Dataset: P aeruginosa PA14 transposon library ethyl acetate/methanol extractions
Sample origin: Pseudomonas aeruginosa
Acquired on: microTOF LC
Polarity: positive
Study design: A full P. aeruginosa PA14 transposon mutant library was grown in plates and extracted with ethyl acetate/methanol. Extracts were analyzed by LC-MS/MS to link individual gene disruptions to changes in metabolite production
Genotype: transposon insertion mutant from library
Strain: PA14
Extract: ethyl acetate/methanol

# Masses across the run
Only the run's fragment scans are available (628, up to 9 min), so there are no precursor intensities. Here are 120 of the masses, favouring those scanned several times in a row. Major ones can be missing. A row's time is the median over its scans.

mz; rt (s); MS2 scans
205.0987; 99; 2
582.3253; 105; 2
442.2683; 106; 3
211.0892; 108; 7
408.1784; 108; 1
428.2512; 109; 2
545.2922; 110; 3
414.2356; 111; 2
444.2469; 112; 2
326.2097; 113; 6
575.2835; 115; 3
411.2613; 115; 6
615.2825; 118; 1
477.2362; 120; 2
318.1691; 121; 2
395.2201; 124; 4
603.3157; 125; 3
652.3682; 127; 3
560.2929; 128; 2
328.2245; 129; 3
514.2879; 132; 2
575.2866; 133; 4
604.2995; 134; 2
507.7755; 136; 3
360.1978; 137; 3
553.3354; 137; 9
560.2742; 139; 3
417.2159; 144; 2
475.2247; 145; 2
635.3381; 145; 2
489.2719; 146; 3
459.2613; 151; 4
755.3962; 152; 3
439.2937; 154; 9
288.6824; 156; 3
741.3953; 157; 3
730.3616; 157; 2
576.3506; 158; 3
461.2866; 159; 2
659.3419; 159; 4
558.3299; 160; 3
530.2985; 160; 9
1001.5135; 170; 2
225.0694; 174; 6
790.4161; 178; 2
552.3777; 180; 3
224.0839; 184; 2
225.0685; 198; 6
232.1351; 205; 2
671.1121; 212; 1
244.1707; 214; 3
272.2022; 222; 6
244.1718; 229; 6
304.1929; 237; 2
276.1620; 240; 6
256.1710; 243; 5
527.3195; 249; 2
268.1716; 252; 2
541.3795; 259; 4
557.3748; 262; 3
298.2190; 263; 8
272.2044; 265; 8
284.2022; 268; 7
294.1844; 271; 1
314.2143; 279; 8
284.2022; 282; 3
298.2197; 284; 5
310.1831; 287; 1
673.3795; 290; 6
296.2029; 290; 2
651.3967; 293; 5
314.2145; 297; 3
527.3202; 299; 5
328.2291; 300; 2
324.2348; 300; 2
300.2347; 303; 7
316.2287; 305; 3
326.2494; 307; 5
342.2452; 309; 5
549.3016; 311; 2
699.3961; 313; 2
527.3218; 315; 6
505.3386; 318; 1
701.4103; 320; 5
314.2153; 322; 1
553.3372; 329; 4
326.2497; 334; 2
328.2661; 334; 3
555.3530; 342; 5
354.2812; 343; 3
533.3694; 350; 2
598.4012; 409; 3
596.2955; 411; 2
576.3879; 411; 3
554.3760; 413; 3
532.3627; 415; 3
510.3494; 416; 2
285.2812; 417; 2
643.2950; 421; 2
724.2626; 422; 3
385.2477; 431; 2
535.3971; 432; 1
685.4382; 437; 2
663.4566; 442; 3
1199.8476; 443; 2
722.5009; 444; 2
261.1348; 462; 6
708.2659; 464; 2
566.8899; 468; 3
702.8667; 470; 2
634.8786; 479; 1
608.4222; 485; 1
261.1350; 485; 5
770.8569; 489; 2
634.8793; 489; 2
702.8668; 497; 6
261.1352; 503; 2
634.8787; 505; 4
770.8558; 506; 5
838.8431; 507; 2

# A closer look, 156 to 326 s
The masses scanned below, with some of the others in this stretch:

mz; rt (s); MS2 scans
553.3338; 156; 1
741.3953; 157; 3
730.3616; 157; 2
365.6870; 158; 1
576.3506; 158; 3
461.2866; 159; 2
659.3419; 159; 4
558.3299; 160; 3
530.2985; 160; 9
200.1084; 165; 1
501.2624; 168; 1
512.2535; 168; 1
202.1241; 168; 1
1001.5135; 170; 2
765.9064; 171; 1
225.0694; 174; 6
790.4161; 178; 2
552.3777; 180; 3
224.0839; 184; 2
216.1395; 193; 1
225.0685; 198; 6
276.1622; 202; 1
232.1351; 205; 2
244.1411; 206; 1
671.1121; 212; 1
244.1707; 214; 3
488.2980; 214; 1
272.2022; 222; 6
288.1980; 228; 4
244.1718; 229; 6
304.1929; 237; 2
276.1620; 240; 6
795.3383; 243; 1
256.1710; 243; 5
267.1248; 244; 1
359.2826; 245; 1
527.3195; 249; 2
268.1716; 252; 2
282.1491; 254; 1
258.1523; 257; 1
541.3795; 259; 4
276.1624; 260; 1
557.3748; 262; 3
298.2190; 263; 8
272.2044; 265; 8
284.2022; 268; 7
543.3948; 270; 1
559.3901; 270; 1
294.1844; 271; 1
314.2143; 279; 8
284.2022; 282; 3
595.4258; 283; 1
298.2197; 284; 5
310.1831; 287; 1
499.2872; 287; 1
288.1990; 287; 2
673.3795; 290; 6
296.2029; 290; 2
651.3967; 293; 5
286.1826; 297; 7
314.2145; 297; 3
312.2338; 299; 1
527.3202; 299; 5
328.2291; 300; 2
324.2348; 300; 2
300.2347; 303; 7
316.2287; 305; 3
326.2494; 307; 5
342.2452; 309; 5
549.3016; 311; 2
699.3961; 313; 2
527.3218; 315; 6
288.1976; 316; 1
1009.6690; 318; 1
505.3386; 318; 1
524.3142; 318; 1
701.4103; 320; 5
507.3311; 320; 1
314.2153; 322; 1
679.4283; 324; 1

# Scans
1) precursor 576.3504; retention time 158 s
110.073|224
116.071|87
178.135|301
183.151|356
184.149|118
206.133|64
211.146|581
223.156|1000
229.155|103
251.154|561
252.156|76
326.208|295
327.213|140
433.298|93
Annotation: Ion C28H46N7O6+, likely [M+H]+ of C28H45N7O6; structure open.
Annotated peaks: 116.071 C5H10NO2+; 178.135 C10H16N3+; 183.151 C10H19N2O+; 229.155 C11H21N2O3+; 251.154 C17H19N2+

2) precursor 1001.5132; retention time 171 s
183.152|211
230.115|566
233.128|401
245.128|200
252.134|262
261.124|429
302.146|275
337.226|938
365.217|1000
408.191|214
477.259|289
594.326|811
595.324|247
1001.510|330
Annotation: Ion C50H69N10O12+, likely [M+H]+ of C50H68N10O12; structure open.
Chance of each structure for C50H68N10O12 [M+H]+: CCC(C)C(NC(=O)C1CCCN1C(=O)CNC(=O)C1CCCN1C(=O)C(Cc1ccccc1)NC(=O)C1CCCN1C(=O)C(N)Cc1ccc(O)cc1)C(=O)N1CCCC1C(=O)NC(CC(N)=O)C(=O)O: 0.48; none of these: 0.52

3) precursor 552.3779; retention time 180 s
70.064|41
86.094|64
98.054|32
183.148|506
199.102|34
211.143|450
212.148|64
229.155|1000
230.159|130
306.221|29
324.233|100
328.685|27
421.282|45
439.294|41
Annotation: Ion C28H50N5O6+, likely [M+H]+ of C28H49N5O6; structure open.
Annotated peaks: 70.064 C4H8N+; 183.148 C10H19N2O+; 211.143 C11H19N2O2+; 229.155 C11H21N2O3+
Chance of each structure for C28H49N5O6 [M+H]+: CC(C)CC(N)C(=O)N1CCCC1C(=O)NC(CC(C)C)C(=O)N1CCCC1C(=O)NC(CC(C)C)C(=O)O: 0.33; CCC(C)C(N)C(=O)N1CCCC1C(=O)NC(C(=O)N1CCCC1C(=O)NC(C(=O)O)C(C)CC)C(C)CC (in silico): 0.10; none of these: 0.57

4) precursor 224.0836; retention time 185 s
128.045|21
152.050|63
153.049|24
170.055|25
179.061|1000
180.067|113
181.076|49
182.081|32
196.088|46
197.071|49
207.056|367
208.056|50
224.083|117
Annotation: Ion C13H10N3O+, likely [M+H]+ of C13H9N3O; structure open.
Annotated peaks: 152.050 C11H6N+ (C2H4N2O lost); 179.061 C12H7N2+ (CH3NO lost); 181.076 C12H9N2+ (HNCO lost); 196.088 C12H10N3+ (CO lost); 197.071 C12H9N2O+ (HCN lost); 207.056 C13H7N2O+ (NH3 lost); 224.083 precursor
Chance of each structure for C13H9N3O [M+H]+: phenazine-1-carboxamide, NC(=O)c1cccc2nc3ccccc3nc12: 0.45; none of these: 0.55

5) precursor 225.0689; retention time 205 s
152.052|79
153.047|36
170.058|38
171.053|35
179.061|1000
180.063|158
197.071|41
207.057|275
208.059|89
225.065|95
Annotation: [M+H]+ of C13H8N2O2: phenazine-1-carboxylic acid, O=C(O)c1cccc2nc3ccccc3nc12. Likely class: Diazanaphthalenes.
Annotated peaks: 179.061 C12H7N2+ (CH2O2 lost); 197.071 C12H9N2O+ (CO lost); 207.057 C13H7N2O+ (H2O lost); 225.065 precursor
Chance of each structure for C13H8N2O2 [M+H]+: phenazine-1-carboxylic acid, O=C(O)c1cccc2nc3ccccc3nc12: 0.96; none of these: 0.04

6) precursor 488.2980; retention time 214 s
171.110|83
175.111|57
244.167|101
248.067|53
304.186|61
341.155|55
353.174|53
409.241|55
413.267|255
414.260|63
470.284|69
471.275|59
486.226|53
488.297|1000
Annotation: glycocholic acid, CC(CCC(=O)NCC(=O)O)C1CCC2C3C(O)CC4CC(O)CCC4(C)C3CC(O)C12C or a close isomer (C26H43NO6, [M+Na]+). Likely class: Steroids and steroid derivatives.
Annotated peaks: 304.186 C16H27NNaO3+; 470.284 C26H41NNaO5+ (H2O lost); 471.275 C26H40NaO6+ (NH3 lost); 488.297 precursor
Chance of each structure for C26H43NO6 [M+Na]+: glycocholic acid, CC(CCC(=O)NCC(=O)O)C1CCC2C3C(O)CC4CC(O)CCC4(C)C3CC(O)C12C: 0.36; glycohyocholic acid, CC(CCC(=O)NCC(=O)O)C1CCC2C3C(O)C(O)C4CC(O)CCC4(C)C3CCC12C: 0.11; CC(CCC(=O)NCC(=O)O)C1CCC2C3(O)CCC4CC(O)CCC4(C)C3CC(O)C12C: 0.05; CC(CCC(=O)O)C1CCC2C3C(O)CC4CC(OC(=O)CN)CCC4(C)C3CC(O)C12C: 0.04; CC(CCC(=O)NCC(=O)O)C1CCC2C3CC(O)C4CC(O)CCC4(C)C3CC(O)C12C: 0.03; none of these: 0.41

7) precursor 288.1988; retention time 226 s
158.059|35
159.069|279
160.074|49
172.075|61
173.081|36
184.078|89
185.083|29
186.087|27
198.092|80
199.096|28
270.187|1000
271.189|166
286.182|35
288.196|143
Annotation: Ion formula C18H26NO2+; adduct and structure open.
Annotated peaks: 172.075 C11H10NO+; 270.187 C18H24NO+ (H2O lost); 288.196 precursor

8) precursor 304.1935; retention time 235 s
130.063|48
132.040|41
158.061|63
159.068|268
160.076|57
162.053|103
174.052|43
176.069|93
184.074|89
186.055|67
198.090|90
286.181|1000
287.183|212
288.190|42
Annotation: Best ion formula, uncertain: C18H26NO3+.
Annotated peaks: 130.063 C9H8N+; 158.061 C10H8NO+; 160.076 C10H10NO+; 162.053 C9H8NO2+; 176.069 C10H10NO2+; 286.181 C18H24NO2+ (H2O lost)

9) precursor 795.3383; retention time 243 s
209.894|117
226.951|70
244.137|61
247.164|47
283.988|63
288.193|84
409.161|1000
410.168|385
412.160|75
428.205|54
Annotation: Ion C44H52NaO12+, likely [2M+Na]+ of C22H26O6; structure open. Another ion of the same compound would help confirm this.
Annotated peaks: 247.164 C14H24NaO2+

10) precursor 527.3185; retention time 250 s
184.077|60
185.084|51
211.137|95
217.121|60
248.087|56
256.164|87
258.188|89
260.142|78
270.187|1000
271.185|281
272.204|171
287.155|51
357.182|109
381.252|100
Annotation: Best ion formula, uncertain: C26H48NaO9+. A better scan would help confirm this. Much of the strong signal is not assigned to this ion.

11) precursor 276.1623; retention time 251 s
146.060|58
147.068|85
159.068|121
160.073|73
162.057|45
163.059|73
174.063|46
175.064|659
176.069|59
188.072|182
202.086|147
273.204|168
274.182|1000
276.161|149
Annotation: Ion C16H22NO3+, likely [M+H]+ of C16H21NO3; structure open.

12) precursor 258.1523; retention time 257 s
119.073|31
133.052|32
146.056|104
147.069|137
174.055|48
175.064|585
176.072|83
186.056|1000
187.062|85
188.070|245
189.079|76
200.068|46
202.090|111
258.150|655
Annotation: Ion C16H20NO2+, likely [M+H]+ of C16H19NO2; structure open. Likely class: Quinolines and derivatives.
Annotated peaks: 174.055 C10H8NO2+ (C6H12 lost); 176.072 C10H10NO2+ (C6H10 lost); 186.056 C11H8NO2+ (C5H12 lost); 188.070 C11H10NO2+ (C5H10 lost); 258.150 precursor
Chance of each structure for C16H19NO2 [M+H]+: CCCCCC=Cc1[nH]c2ccccc2c(=O)c1O (in silico): 0.11; 3-[(E)-hept-2-enyl]-1-hydroxyquinolin-4-one, CCCCC=CCc1cn(O)c2ccccc2c1=O: 0.10; none of these: 0.79

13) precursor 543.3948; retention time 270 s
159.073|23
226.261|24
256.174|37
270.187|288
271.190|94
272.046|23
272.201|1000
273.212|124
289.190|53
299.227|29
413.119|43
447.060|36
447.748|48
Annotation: Best ion formula, uncertain: C36H51N2O2+.
Annotated peaks: 270.187 C18H24NO+; 272.201 C18H26NO+; 289.190 C17H25N2O2+

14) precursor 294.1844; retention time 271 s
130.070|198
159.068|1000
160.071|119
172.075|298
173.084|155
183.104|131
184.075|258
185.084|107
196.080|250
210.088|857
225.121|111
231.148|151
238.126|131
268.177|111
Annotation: Best ion formula, uncertain: C20H24NO+. A better scan would help confirm this. Much of the strong signal is not assigned to this ion.

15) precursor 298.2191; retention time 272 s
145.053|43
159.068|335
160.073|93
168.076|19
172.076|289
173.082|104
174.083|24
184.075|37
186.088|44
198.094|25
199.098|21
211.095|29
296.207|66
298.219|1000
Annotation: Ion C20H28NO+, likely [M+H]+ of C20H27NO; structure open. Likely class: Quinolines and derivatives. A better scan would help confirm this.
Annotated peaks: 172.076 C11H10NO+; 184.075 C12H10NO+; 298.219 precursor
Chance of each structure for C20H27NO [M+H]+: 2-[(Z)-undec-4-enyl]-1H-quinolin-4-one, CCCCCCC=CCCCc1cc(=O)c2ccccc2[nH]1: 0.26; none of these: 0.74

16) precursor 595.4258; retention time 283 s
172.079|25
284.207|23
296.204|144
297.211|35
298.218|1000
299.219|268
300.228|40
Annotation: Best ion formula, uncertain: C40H55N2O2+. Likely class: Quinolines and derivatives.
Annotated peaks: 296.204 C20H26NO+; 298.218 C20H28NO+

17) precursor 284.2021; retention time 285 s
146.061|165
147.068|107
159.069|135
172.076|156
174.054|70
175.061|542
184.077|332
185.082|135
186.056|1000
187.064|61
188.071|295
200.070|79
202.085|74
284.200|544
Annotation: Likely calcium adduct ion: CaC13H30N3O+.

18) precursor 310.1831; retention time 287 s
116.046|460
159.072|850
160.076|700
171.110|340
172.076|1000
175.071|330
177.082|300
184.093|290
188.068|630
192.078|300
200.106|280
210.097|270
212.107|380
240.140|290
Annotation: Best ion formula, uncertain: C20H24NO2+. A better scan would help confirm this. Much of the strong signal is not assigned to this ion.

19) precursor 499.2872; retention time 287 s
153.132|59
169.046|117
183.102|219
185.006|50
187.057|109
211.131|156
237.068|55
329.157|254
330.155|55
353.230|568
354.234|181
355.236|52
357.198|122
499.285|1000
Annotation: [M+Na]+ of C24H44O9; a weak lead is CCCCCCCC(CC(=O)O)OC(=O)CC(CCCCC)OC1OC(C)C(O)C(O)C1O or something close to it. Likely class: Fatty Acyls.
Annotated peaks: 169.046 C6H10NaO4+; 183.102 C10H15O3+; 187.057 C6H12NaO5+; 353.230 C18H34NaO5+; 499.285 precursor
Chance of each structure for C24H44O9 [M+Na]+: CCCCCCCC(CC(=O)O)OC(=O)CC(CCCCC)OC1OC(C)C(O)C(O)C1O: 0.14; CCCCCCCC(CC(=O)OC(CCCCC)CC(=O)O)OC1OC(C)C(O)C(O)C1O (in silico): 0.05; none of these: 0.81

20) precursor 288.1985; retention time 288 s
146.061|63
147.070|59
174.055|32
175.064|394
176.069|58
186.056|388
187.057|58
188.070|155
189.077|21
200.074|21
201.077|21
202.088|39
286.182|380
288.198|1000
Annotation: Likely calcium adduct ion: CaC17H30N+.

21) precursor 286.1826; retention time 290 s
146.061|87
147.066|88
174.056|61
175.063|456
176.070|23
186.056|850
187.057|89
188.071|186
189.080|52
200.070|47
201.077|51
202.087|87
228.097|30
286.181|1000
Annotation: Likely calcium adduct ion: CaC15H29NNa+.

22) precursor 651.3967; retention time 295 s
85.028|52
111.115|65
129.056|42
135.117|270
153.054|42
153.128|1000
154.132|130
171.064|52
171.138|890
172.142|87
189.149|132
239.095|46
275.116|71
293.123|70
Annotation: Ion formula C32H59O13+; adduct and structure open. Likely class: Fatty Acyls.
Annotated peaks: 85.028 C4H5O2+; 111.115 C8H15+; 129.056 C6H9O3+; 135.117 C10H15+; 153.054 C8H9O3+; 153.128 C10H17O+; 171.064 C8H11O4+; 171.138 C10H19O2+; 189.149 C10H21O3+; 293.123 C12H21O8+

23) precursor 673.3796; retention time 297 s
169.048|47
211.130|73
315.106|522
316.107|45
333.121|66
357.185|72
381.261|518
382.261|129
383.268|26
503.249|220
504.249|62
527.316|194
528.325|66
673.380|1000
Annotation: [M+Na]+ of C32H58O13; a weak lead is Rha-Rha-C10-C10, CCCCCCCC(CC(=O)O)OC(=O)CC(CCCCCCC)OC1OC(C)C(O)C(O)C1OC1OC(C)C(O)C(O)C1O or something close to it. Likely class: Fatty Acyls.
Annotated peaks: 333.121 C14H21O9+; 527.316 C26H48NaO9+; 673.380 precursor

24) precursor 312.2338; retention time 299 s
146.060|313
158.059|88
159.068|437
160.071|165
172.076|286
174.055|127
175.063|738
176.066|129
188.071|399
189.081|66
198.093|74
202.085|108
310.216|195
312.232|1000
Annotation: Best ion formula, uncertain: C21H30NO+. A better scan would help confirm this.

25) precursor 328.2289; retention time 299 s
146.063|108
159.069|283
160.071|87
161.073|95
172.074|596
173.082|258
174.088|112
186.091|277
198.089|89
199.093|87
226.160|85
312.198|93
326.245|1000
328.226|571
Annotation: Ion C21H30NO2+, likely [M+H]+ of C21H29NO2; structure open. Likely class: Quinolines and derivatives.
Annotated peaks: 172.074 C11H10NO+; 186.091 C12H12NO+; 198.089 C13H12NO+; 226.160 C16H20N+; 312.198 C20H26NO2+ (CH4 lost); 328.226 precursor
Chance of each structure for C21H29NO2 [M+H]+: CCCCCCC=CCCCCc1cc(O)c2ccccc2[n+]1[O-] (in silico): 0.12; none of these: 0.88

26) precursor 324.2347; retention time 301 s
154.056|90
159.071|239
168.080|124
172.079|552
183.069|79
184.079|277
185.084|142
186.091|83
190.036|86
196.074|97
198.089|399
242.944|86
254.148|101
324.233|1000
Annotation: Best ion formula, uncertain: C22H30NO+. A better scan would help confirm this.

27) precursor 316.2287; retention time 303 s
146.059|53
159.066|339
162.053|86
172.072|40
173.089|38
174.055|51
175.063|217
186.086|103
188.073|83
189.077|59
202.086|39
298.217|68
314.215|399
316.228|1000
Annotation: Ion C20H30NO2+, likely [M+H]+ of C20H29NO2; structure open. Likely class: Quinolines and derivatives.
Annotated peaks: 146.059 C9H8NO+; 174.055 C10H8NO2+; 202.086 C12H12NO2+; 298.217 C20H28NO+ (H2O lost); 316.228 precursor
Chance of each structure for C20H29NO2 [M+H]+: 1-hydroxy-2-undecylquinolin-4-one, CCCCCCCCCCCc1cc(=O)c2ccccc2n1O: 0.46; 3-hydroxy-2-undecyl-1H-quinolin-4-one, CCCCCCCCCCCc1[nH]c2ccccc2c(=O)c1O: 0.06; 2-decyl-1-hydroxy-3-methylquinolin-4-one, CCCCCCCCCCc1c(C)c(=O)c2ccccc2n1O: 0.04; none of these: 0.44

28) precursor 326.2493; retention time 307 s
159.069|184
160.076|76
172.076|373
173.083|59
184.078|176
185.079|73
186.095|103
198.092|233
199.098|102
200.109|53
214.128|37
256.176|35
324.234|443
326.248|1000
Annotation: Ion C22H32NO+, likely [M+H]+ of C22H31NO; structure open. Likely class: Quinolines and derivatives.
Annotated peaks: 160.076 C10H10NO+; 172.076 C11H10NO+; 184.078 C12H10NO+; 198.092 C13H12NO+; 200.109 C13H14NO+; 326.248 precursor

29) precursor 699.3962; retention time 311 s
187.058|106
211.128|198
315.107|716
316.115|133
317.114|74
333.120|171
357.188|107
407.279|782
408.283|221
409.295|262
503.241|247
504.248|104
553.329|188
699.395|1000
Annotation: Ion C34H60NaO13+, likely [M+Na]+ of C34H60O13; structure open. Likely class: Fatty Acyls.
Annotated peaks: 333.120 C14H21O9+; 503.241 C22H40NaO11+; 553.329 C28H50NaO9+; 699.395 precursor
Chance of each structure for C34H60O13 [M+Na]+: CCCCCCCC=CC(CC(=O)O)OC(=O)CC(CCCCCCC)OC1OC(C)C(O)C(O)C1OC1OC(C)C(O)C(O)C1O (in silico): 0.12; none of these: 0.88

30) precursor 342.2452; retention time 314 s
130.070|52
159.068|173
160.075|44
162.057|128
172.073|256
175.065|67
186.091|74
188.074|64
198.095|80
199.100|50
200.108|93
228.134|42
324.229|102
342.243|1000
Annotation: Best ion formula, uncertain: C22H32NO2+.

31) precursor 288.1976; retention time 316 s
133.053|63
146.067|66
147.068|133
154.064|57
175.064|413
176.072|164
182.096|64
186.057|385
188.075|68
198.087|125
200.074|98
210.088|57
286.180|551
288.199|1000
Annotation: Ion formula C18H26NO2+; adduct and structure open.

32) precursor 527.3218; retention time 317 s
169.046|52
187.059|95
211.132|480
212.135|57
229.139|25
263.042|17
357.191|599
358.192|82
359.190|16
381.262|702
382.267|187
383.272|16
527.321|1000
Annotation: [M+Na]+ of C26H48O9; probably Rha-C10-C10, CCCCCCCC(CC(=O)O)OC(=O)CC(CCCCCCC)OC1OC(C)C(O)C(O)C1O or a near isomer. Likely class: Fatty Acyls.
Annotated peaks: 169.046 C6H10NaO4+; 381.262 C20H38NaO5+; 527.321 precursor

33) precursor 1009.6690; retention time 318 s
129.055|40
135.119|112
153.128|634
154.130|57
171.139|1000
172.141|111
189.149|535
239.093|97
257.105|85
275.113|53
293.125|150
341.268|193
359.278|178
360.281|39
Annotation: [2M+H]+ of C26H48O9; a weak lead is Rha-C10-C10, CCCCCCCC(CC(=O)O)OC(=O)CC(CCCCCCC)OC1OC(C)C(O)C(O)C1O or something close to it. Likely class: Fatty Acyls. Another ion of the same compound would help confirm this.
Annotated peaks: 135.119 C10H15+; 153.128 C10H17O+; 171.139 C10H19O2+; 189.149 C10H21O3+; 239.093 C12H15O5+; 275.113 C12H19O7+; 293.125 C12H21O8+; 341.268 C20H37O4+; 359.278 C20H39O5+

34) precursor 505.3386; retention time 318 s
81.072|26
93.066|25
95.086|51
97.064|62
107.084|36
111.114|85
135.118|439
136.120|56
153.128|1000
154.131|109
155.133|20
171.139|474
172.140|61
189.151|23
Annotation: Appears at about the same time as scan 32, and together they fit one molecule, C26H48O9, as [M+Na]+ there and [M+H]+ here. [M+H]+ of C26H48O9; probably Rha-C10-C10, CCCCCCCC(CC(=O)O)OC(=O)CC(CCCCCCC)OC1OC(C)C(O)C(O)C1O or a near isomer.
Annotated peaks: 95.086 C7H11+; 97.064 C6H9O+; 135.118 C10H15+; 153.128 C10H17O+; 171.139 C10H19O2+

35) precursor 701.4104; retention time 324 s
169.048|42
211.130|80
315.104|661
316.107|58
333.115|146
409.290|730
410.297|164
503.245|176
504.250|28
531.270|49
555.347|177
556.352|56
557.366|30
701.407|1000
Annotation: [M+Na]+ of C34H62O13; a weak lead is CCCCCCCCCC(CC(=O)O)OC(=O)CC(CCCCCCC)OC1OC(C)C(O)C(O)C1OC1OC(C)C(O)C(O)C1O or something close to it. Likely class: Fatty Acyls.
Annotated peaks: 211.130 C10H20NaO3+; 555.347 C28H52NaO9+; 701.407 precursor
Chance of each structure for C34H62O13 [M+Na]+: CCCCCCCCCC(CC(=O)O)OC(=O)CC(CCCCCCC)OC1OC(C)C(O)C(O)C1OC1OC(C)C(O)C(O)C1O: 0.38; none of these: 0.62

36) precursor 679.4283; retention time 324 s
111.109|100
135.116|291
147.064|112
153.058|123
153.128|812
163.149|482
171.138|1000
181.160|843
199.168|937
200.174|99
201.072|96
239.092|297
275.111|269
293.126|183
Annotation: Elutes with scan 35, and the two masses fit one molecule, C34H62O13, as [M+Na]+ there and [M+H]+ here. [M+H]+ of C34H62O13; a weak lead is CCCCCCCCCC(CC(=O)O)OC(=O)CC(CCCCCCC)OC1OC(C)C(O)C(O)C1OC1OC(C)C(O)C(O)C1O or something close to it. Likely class: Fatty Acyls.
Annotated peaks: 135.116 C10H15+; 147.064 C6H11O4+; 153.128 C10H17O+; 163.149 C12H19+; 171.138 C10H19O2+; 181.160 C12H21O+; 199.168 C12H23O2+; 239.092 C12H15O5+; 275.111 C12H19O7+; 293.126 C12H21O8+
Chance of each structure for C34H62O13 [M+H]+: CCCCCCCCCC(CC(=O)O)OC(=O)CC(CCCCCCC)OC1OC(C)C(O)C(O)C1OC1OC(C)C(O)C(O)C1O: 0.16; CCCCCCCCCC(CC(=O)OC(CCCCCCC)CC(=O)O)OC1OC(C)C(O)C(O)C1OC1OC(C)C(O)C(O)C1O: 0.14; CCCCCCCCCC(CC(=O)O)OC(=O)CC(CCCCCCC)OC1OC(C)C(O)C(OC2OC(C)C(O)C(O)C2O)C1O: 0.04; none of these: 0.66

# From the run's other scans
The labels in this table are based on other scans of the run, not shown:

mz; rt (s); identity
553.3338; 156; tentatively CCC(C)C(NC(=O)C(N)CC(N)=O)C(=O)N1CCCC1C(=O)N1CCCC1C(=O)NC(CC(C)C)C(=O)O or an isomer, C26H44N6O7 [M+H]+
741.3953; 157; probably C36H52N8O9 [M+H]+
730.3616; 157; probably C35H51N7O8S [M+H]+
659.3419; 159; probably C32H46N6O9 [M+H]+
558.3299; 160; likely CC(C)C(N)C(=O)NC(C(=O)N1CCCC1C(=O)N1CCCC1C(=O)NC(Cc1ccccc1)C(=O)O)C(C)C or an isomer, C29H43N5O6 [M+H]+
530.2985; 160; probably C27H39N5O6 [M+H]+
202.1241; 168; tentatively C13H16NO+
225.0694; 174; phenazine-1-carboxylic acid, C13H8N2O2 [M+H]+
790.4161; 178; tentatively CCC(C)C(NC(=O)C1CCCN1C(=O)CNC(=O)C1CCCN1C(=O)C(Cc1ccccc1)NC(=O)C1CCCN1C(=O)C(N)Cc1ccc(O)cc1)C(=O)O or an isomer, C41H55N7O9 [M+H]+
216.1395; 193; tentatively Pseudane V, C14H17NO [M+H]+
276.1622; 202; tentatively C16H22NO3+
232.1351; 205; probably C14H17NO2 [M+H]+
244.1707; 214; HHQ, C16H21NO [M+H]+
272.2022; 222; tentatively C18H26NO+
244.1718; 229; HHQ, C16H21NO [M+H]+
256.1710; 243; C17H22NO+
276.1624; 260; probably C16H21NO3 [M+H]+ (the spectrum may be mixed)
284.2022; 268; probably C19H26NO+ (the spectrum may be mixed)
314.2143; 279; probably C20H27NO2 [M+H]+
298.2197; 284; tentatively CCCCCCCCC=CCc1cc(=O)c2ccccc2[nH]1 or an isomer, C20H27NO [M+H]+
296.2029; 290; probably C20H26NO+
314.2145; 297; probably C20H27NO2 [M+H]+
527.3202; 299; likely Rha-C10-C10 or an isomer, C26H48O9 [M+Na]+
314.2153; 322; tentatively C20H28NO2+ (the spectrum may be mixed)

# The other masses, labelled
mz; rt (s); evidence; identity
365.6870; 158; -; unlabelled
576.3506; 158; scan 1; probably C28H45N7O6 [M+H]+
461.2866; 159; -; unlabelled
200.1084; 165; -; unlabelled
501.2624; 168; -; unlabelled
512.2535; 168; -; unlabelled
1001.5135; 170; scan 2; probably C50H68N10O12 [M+H]+
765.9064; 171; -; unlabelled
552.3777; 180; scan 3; probably C28H49N5O6 [M+H]+
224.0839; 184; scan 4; probably C13H9N3O [M+H]+
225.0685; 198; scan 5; phenazine-1-carboxylic acid, C13H8N2O2 [M+H]+
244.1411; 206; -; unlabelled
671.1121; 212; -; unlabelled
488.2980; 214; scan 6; glycocholic acid or an isomer, C26H43NO6 [M+Na]+
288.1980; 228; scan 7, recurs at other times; C18H26NO2+ (perhaps background, or a peak's tail)
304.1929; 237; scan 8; tentatively C18H26NO3+
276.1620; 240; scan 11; probably C16H21NO3 [M+H]+
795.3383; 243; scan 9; probably C22H26O6 [2M+Na]+
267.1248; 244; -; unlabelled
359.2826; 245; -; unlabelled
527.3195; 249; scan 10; tentatively C26H48NaO9+ (the spectrum may be mixed)
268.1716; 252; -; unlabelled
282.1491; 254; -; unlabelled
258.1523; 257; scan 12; probably C16H19NO2 [M+H]+
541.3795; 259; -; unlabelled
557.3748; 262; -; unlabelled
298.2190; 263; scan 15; probably C20H27NO [M+H]+
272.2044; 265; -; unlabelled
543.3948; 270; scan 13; tentatively C36H51N2O2+
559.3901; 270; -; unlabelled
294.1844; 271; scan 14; tentatively C20H24NO+ (the spectrum may be mixed)
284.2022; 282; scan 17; probably a calcium adduct ion
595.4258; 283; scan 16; tentatively C40H55N2O2+
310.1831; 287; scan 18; tentatively C20H24NO2+ (the spectrum may be mixed)
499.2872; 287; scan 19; tentatively CCCCCCCC(CC(=O)O)OC(=O)CC(CCCCC)OC1OC(C)C(O)C(O)C1O or an isomer, C24H44O9 [M+Na]+
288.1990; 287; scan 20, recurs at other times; probably a calcium adduct ion (perhaps background, or a peak's tail)
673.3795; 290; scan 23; tentatively Rha-Rha-C10-C10 or an isomer, C32H58O13 [M+Na]+
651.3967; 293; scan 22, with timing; probably [M+H]+ of the molecule that gives 673.3795 (tentatively Rha-Rha-C10-C10 or an isomer)
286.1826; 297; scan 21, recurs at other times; probably a calcium adduct ion (perhaps background, or a peak's tail)
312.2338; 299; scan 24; tentatively C21H30NO+
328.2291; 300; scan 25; probably C21H29NO2 [M+H]+
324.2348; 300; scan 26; tentatively C22H30NO+
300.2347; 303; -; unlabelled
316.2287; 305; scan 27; probably C20H29NO2 [M+H]+
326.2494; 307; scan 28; probably C22H31NO [M+H]+
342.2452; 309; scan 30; tentatively C22H32NO2+
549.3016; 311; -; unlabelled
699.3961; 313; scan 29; probably C34H60O13 [M+Na]+
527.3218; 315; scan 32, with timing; probably [M+Na]+ of the molecule that gives 505.3386 (likely Rha-C10-C10 or an isomer)
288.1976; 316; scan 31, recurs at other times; probably C18H26NO2+ (perhaps background, or a peak's tail)
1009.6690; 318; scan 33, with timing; probably [2M+H]+ of the molecule that gives 505.3386 (likely Rha-C10-C10 or an isomer)
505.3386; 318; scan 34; likely Rha-C10-C10 or an isomer, C26H48O9 [M+H]+
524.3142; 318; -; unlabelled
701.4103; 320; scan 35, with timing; probably [M+Na]+ of the molecule that gives 679.4283 (C34H62O13)
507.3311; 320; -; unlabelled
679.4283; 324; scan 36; tentatively CCCCCCCCCC(CC(=O)O)OC(=O)CC(CCCCCCC)OC1OC(C)C(O)C(O)C1OC1OC(C)C(O)C(O)C1O or an isomer, C34H62O13 [M+H]+

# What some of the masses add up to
- At 290 s, 2 masses probably come from one molecule, tentatively Rha-Rha-C10-C10 or an isomer (C32H58O13): 673.3795 [M+Na]+ and 651.3967 [M+H]+.
- At 318 s, 3 masses probably come from one molecule, likely Rha-C10-C10 or an isomer (C26H48O9): 505.3386 [M+H]+, 527.3218 [M+Na]+ and 1009.6690 [2M+H]+.
- At 324 s, 2 masses probably come from one molecule, tentatively CCCCCCCCCC(CC(=O)O)OC(=O)CC(CCCCCCC)OC1OC(C)C(O)C(O)C1OC1OC(C)C(O)C(O)C1O or an isomer (C34H62O13): 679.4283 [M+H]+ and 701.4103 [M+Na]+.